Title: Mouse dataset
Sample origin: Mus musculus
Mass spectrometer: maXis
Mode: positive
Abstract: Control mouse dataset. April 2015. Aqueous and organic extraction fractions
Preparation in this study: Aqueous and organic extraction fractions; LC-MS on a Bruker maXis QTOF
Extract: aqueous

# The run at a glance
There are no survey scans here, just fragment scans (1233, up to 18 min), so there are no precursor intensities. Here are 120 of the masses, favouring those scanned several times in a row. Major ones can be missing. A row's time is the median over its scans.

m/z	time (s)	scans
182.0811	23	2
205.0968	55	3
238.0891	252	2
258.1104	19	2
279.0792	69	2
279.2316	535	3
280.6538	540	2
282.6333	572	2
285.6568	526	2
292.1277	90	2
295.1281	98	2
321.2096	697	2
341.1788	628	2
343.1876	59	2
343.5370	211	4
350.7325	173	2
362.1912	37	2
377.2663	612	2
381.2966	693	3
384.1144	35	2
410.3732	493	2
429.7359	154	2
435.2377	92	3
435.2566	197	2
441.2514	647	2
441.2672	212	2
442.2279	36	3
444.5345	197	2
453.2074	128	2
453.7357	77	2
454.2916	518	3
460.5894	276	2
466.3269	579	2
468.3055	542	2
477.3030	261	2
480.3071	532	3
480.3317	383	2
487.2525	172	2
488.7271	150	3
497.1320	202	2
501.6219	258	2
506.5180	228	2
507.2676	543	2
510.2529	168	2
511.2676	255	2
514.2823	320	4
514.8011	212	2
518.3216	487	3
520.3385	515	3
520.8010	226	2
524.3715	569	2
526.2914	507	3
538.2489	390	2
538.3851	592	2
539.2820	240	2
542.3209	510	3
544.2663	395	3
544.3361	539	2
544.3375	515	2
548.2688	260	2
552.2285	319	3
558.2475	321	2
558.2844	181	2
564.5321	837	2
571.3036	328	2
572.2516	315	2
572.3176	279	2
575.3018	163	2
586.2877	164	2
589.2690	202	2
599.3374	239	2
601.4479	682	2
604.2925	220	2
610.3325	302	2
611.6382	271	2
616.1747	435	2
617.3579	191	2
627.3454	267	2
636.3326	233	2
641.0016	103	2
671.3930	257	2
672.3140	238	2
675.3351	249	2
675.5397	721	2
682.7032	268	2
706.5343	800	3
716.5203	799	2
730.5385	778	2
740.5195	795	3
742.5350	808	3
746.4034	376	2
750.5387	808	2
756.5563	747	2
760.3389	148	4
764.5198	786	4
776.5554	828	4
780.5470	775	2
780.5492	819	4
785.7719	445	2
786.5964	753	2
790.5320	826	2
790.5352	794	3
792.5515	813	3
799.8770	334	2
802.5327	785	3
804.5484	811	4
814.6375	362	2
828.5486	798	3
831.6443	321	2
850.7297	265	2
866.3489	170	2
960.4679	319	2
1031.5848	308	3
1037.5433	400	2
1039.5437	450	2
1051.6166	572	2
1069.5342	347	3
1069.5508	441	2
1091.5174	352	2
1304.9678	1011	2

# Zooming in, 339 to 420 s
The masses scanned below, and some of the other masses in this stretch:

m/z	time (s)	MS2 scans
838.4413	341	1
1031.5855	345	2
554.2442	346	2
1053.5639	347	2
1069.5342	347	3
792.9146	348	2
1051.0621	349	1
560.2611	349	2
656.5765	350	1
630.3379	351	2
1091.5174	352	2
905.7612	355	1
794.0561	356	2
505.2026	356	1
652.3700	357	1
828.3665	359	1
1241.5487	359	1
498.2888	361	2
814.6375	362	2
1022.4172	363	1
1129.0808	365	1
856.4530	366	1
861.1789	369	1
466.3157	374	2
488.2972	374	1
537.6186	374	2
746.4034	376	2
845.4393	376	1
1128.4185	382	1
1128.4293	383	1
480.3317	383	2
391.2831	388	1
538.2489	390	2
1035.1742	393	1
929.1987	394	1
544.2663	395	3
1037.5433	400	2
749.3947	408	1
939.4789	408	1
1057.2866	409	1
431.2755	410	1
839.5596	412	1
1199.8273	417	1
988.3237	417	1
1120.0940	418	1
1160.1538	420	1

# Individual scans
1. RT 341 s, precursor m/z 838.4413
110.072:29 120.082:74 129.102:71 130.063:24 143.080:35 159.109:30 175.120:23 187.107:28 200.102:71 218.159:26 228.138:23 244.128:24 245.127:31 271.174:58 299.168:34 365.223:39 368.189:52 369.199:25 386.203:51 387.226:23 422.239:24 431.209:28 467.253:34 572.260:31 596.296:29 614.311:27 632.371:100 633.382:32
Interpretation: No confident formula. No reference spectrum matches.

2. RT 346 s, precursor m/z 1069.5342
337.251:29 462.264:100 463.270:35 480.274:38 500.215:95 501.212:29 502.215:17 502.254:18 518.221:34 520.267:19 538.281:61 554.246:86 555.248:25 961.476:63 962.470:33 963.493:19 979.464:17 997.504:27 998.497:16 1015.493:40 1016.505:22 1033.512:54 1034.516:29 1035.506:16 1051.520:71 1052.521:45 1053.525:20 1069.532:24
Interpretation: Tentative composition C52H90KN2O14S2+. Another ion of the same compound would help confirm this. (p = 0.87).
Peak assignments:
- 998.497 C49H85KNO13S2+ loss of C3H5NO
- 1015.493 C48H84KN2O14S2+ loss of C4H6
- 1033.512 C52H86KN2O12S2+ loss of 2 H2O
- 1034.516 C52H85KNO13S2+ loss of H2O + NH3
- 1035.506 C51H84KN2O13S2+
- 1051.520 C52H88KN2O13S2+ loss of H2O
- 1052.521 C52H87KNO14S2+ loss of NH3
- 1069.532 precursor

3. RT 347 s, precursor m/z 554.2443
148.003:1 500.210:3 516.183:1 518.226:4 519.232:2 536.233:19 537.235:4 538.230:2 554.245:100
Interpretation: Neutral losses: H2O to 536.233, 2 H2O to 518.226, 3 H2O to 500.210. Formula candidates: C34H37NO4P+, score 0.83. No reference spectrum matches.

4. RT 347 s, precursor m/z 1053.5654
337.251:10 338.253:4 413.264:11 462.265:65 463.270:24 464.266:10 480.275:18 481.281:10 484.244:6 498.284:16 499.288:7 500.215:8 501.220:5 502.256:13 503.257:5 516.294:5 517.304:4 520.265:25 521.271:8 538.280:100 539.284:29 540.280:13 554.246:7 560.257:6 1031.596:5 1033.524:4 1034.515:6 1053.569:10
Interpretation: The ion is C52H90N2NaO14S2+. Some main peaks are unassigned, so the spectrum may be mixed.

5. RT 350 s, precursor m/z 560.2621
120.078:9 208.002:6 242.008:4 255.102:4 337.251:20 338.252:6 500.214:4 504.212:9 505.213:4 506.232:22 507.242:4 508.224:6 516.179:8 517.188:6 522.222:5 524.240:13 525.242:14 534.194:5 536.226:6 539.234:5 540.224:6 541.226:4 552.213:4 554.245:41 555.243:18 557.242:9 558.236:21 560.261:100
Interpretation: Neutral losses: 2 H2O to 524.240, 3 H2O to 506.232. No confident formula. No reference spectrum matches.

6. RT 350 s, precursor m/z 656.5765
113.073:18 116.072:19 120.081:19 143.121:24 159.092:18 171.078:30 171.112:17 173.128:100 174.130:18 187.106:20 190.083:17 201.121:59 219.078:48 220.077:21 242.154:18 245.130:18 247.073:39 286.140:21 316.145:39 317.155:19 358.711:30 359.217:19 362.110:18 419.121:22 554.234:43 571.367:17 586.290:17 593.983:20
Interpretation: By mass alone: 116.072 C5H10NO2+. No confident formula. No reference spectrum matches.

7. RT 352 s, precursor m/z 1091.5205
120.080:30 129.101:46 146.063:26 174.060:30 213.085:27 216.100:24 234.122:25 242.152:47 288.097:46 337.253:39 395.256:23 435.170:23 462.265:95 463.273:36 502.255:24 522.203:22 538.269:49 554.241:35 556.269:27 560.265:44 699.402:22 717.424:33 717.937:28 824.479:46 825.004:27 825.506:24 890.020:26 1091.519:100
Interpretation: Tentative composition C52H89KN2NaO14S2+. Another ion of the same compound would help confirm this. (p = 0.89).
Peak assignments:
- 146.063 C6H12NOS+
- 1091.519 precursor

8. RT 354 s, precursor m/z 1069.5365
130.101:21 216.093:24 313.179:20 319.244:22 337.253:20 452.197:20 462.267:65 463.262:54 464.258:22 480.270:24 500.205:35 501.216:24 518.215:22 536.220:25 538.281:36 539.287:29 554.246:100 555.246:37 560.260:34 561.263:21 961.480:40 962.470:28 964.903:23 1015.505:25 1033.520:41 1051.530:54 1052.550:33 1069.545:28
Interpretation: Tentative composition C52H90KN2O14S2+. Another ion of the same compound would help confirm this. (p = 0.80).
Peak assignments:
- 1015.505 C52H84KN2O11S2+ loss of 3 H2O
- 1033.520 C52H86KN2O12S2+ loss of 2 H2O
- 1051.530 C52H88KN2O13S2+ loss of H2O
- 1069.545 precursor

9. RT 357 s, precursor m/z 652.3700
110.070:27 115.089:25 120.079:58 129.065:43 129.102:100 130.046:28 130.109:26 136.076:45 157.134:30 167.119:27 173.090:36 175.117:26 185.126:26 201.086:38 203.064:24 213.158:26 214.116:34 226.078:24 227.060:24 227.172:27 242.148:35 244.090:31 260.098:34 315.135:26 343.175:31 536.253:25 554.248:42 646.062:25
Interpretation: No confident formula. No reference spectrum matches.

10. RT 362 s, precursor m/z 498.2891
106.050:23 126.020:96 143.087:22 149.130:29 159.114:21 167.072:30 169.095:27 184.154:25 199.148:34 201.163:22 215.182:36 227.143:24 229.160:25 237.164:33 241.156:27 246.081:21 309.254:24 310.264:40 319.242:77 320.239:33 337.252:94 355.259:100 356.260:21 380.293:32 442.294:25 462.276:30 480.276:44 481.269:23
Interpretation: Tentative composition C26H44NO6S+. (p = 0.60). Likely class: Steroids and steroid derivatives.
Peak assignments:
- 106.050 C3H8NO3+
- 126.020 C2H8NO3S+
- 143.087 C8H15S+
- 149.130 C11H17+
- 167.072 C6H15O3S+
- 199.148 C15H19+
- 201.163 C15H21+
- 215.182 C13H27S+
- 241.156 C17H21O+
- 309.254 C23H33+
- 355.259 C24H35O2+
- 380.293 C23H42NOS+
- 442.294 C24H44NO4S+ loss of C2O2
- 480.276 C26H42NO5S+ loss of H2O

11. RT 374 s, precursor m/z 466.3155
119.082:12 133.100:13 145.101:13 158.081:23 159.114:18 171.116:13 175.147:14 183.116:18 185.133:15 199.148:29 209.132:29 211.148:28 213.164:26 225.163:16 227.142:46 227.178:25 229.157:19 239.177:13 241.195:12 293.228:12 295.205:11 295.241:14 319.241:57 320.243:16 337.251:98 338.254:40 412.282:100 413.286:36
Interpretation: Tentative: glycocholic acid (C26H43NO6, [M+H]+), OC1CCC2(C)C(C1)CC(O)C1C2CC(O)C2(C)C(C(C)CCC(=O)NCC(=O)O)CCC12, or a close isomer. Alternative with the same formula: glycohyocholic acid (CC(CCC(=O)NCC(=O)O)C1CCC2C3C(O)C(O)C4CC(O)CCC4(C)C3CCC12C).
Peak assignments:
- 133.100 C10H13+
- 145.101 C11H13+
- 158.081 C7H12NO3+
- 171.116 C13H15+
- 175.147 C13H19+
- 183.116 C14H15+
- 185.133 C14H17+
- 199.148 C15H19+
- 209.132 C16H17+
- 211.148 C16H19+
- 213.164 C16H21+
- 225.163 C17H21+
- 227.142 C16H19O+
- 227.178 C17H23+
- 229.157 C16H21O+
- 239.177 C18H23+
- 241.195 C18H25+
- 293.228 C15H33O5+
- 319.241 C24H31+
- 337.251 C24H33O+
- 412.282 C26H38NO3+ loss of 3 H2O

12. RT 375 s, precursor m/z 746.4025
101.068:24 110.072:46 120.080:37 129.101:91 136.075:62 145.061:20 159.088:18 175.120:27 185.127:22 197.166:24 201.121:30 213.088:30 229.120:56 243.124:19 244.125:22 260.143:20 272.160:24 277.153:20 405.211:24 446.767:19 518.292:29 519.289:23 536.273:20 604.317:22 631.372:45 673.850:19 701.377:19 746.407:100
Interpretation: Neutral losses: CH3NO to 701.377. No confident formula. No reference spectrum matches.

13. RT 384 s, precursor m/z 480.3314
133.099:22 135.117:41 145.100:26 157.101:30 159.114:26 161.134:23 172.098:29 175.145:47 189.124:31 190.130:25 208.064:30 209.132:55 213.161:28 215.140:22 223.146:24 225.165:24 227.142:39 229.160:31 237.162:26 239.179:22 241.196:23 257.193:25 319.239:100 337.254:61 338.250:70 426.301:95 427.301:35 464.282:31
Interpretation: The ion is C27H46NO6+. (p = 0.98). Likely class: Steroids and steroid derivatives.
Candidates for C27H45NO6 [M+H]+, with the chance of each:
- CC(CCC(=O)NCCC(=O)O)C1CCC2C3C(O)CC4CC(O)CCC4(C)C3CC(O)C12C, p=8%
- Cholylsarcosine, CC(CCC(=O)N(C)CC(=O)O)C1CCC2C3C(O)CC4CC(O)CCC4(C)C3CC(O)C12C, p=7%
- Ala-CA, CC(NC(=O)CCC(C)C1CCC2C3C(O)CC4CC(O)CCC4(C)C3CC(O)C12C)C(=O)O, p=6%
- CC(CCNC(=O)CCC(=O)O)C1CCC2C3C(O)CC4CC(O)CCC4(C)C3CC(O)C12C, p=4%
- none of these, p=75%
Peak assignments:
- 133.099 C10H13+
- 135.117 C10H15+
- 145.100 C11H13+
- 157.101 C12H13+
- 209.132 C16H17+
- 213.161 C16H21+
- 215.140 C15H19O+
- 223.146 C17H19+
- 225.165 C17H21+
- 227.142 C16H19O+
- 229.160 C16H21O+
- 237.162 C18H21+
- 239.179 C18H23+
- 241.196 C18H25+
- 319.239 C24H31+
- 338.250 C16H36NO6+
- 426.301 C27H40NO3+ loss of 3 H2O
- 427.301 C24H43O6+ loss of C3H3N

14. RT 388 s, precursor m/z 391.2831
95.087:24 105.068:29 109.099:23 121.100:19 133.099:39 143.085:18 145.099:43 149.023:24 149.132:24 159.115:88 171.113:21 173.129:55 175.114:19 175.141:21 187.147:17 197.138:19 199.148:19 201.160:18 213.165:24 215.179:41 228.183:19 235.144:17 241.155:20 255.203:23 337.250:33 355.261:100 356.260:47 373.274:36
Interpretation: The ion is C24H39O4+. (p = 1.00). Likely class: Steroids and steroid derivatives.
Peak assignments:
- 95.087 C7H11+
- 121.100 C9H13+
- 133.099 C10H13+
- 143.085 C11H11+
- 149.023 C8H5O3+
- 149.132 C11H17+
- 159.115 C12H15+
- 187.147 C14H19+
- 199.148 C15H19+
- 213.165 C16H21+
- 215.179 C16H23+
- 337.250 C24H33O+ loss of 3 H2O
- 355.261 C24H35O2+ loss of 2 H2O
- 373.274 C24H37O3+ loss of H2O

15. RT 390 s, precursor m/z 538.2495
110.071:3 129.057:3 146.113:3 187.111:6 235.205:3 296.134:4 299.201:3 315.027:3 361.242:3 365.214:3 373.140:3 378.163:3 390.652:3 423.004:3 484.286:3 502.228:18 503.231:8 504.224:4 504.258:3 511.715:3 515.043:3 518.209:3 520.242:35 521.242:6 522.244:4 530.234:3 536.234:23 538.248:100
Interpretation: Neutral losses: H2O to 520.242, 2 H2O to 502.228. Formula candidates: C27H37N3NaO7+, score 0.31. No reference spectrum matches.

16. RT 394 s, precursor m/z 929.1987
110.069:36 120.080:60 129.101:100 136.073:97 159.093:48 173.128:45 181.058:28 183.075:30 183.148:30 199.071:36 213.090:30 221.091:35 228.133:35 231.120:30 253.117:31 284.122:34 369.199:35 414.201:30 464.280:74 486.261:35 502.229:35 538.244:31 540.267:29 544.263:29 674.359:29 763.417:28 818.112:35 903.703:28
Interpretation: No confident formula. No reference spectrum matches.

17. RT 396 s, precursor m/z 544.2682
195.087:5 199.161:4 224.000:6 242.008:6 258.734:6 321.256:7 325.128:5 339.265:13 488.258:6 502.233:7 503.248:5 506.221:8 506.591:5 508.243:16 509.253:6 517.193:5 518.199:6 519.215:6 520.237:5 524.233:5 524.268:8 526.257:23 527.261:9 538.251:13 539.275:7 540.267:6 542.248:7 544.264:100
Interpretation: Neutral losses: H2O to 526.257, 2 H2O to 508.243. No confident formula. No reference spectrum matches.

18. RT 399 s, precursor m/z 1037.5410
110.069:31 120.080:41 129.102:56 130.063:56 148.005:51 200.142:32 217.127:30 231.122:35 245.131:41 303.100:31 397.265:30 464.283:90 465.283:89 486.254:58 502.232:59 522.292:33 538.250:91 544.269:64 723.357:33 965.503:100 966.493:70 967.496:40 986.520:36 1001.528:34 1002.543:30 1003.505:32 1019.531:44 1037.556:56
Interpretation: Tentative composition C52H90KN2O12S2+. Another ion of the same compound would help confirm this. (p = 0.66).
Peak assignments:
- 130.063 C9H8N+
- 148.005 C4H6NO3S+
- 200.142 C14H18N+
- 217.127 C11H21O2S+
- 966.493 C52H81KNO9S2+
- 1001.528 C52H86KN2O10S2+ loss of 2 H2O
- 1003.505 C51H84KN2O11S2+
- 1019.531 C52H88KN2O11S2+ loss of H2O
- 1037.556 precursor

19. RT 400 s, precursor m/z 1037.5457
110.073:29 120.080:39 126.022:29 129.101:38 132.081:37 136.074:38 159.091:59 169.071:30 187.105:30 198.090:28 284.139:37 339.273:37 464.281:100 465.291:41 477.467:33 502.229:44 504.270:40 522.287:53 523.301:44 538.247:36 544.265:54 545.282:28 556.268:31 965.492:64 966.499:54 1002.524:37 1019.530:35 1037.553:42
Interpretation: Tentative composition C52H90KN2O12S2+. Another ion of the same compound would help confirm this. (p = 0.81).
Peak assignments:
- 126.022 C2H8NO3S+
- 132.081 C9H10N+
- 136.074 C8H10NO+
- 159.091 C10H11N2+
- 169.071 C5H13O6+
- 187.105 C8H15N2O3+
- 477.467 C32H61O2+
- 966.499 C52H81KNO9S2+
- 1002.524 C52H85KNO11S2+ loss of H2O + NH3
- 1019.530 C52H88KN2O11S2+ loss of H2O
- 1037.553 precursor

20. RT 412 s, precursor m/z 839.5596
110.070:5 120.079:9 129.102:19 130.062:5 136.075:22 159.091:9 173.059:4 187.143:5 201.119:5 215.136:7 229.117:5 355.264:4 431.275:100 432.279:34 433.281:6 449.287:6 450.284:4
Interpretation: No confident formula. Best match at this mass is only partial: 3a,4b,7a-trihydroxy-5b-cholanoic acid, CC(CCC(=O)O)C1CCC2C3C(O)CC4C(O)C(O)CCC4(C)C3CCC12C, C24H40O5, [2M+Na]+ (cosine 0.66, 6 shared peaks).

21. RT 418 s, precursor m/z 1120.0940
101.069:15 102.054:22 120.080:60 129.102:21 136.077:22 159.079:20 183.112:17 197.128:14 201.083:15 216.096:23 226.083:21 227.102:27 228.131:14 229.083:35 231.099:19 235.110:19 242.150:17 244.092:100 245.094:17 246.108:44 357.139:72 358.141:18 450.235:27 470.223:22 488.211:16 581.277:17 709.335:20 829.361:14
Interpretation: By mass alone: 102.054 C4H8NO2+, 101.069 C4H9N2O+. No confident formula. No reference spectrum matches.

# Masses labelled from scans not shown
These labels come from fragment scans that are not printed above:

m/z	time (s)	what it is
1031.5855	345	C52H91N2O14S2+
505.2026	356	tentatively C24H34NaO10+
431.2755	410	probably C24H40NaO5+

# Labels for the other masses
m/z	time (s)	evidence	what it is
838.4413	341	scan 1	unlabelled
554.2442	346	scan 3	unlabelled
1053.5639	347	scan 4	probably C52H90N2NaO14S2+ (the spectrum may be mixed)
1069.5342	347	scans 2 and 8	tentatively C52H90KN2O14S2+
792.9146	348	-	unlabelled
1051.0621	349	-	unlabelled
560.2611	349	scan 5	unlabelled
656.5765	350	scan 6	unlabelled
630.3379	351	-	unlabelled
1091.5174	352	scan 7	tentatively C52H89KN2NaO14S2+
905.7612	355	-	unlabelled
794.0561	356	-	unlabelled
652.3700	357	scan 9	unlabelled
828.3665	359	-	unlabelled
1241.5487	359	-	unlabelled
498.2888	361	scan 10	tentatively C26H44NO6S+
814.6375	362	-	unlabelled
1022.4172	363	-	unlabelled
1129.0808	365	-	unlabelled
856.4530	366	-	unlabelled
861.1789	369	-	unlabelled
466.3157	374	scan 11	tentatively glycocholic acid or an isomer, C26H43NO6 [M+H]+
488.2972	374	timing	probably [M+Na]+ of the molecule that gives 466.3157 (tentatively glycocholic acid or an isomer)
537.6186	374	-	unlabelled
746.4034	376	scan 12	unlabelled
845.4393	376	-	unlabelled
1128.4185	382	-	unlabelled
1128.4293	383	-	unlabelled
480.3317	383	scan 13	C27H46NO6+
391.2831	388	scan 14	C24H39O4+
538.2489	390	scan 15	unlabelled
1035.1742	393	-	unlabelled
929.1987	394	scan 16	unlabelled
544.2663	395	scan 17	unlabelled
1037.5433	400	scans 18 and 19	tentatively C52H90KN2O12S2+
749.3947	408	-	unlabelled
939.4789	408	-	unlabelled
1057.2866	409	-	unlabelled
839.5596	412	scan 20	unlabelled
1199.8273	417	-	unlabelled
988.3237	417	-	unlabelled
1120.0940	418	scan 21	unlabelled
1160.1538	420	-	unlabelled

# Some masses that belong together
- At 374 s, 2 masses probably come from one molecule, tentatively glycocholic acid or an isomer (C26H43NO6): 466.3157 [M+H]+ and 488.2972 [M+Na]+.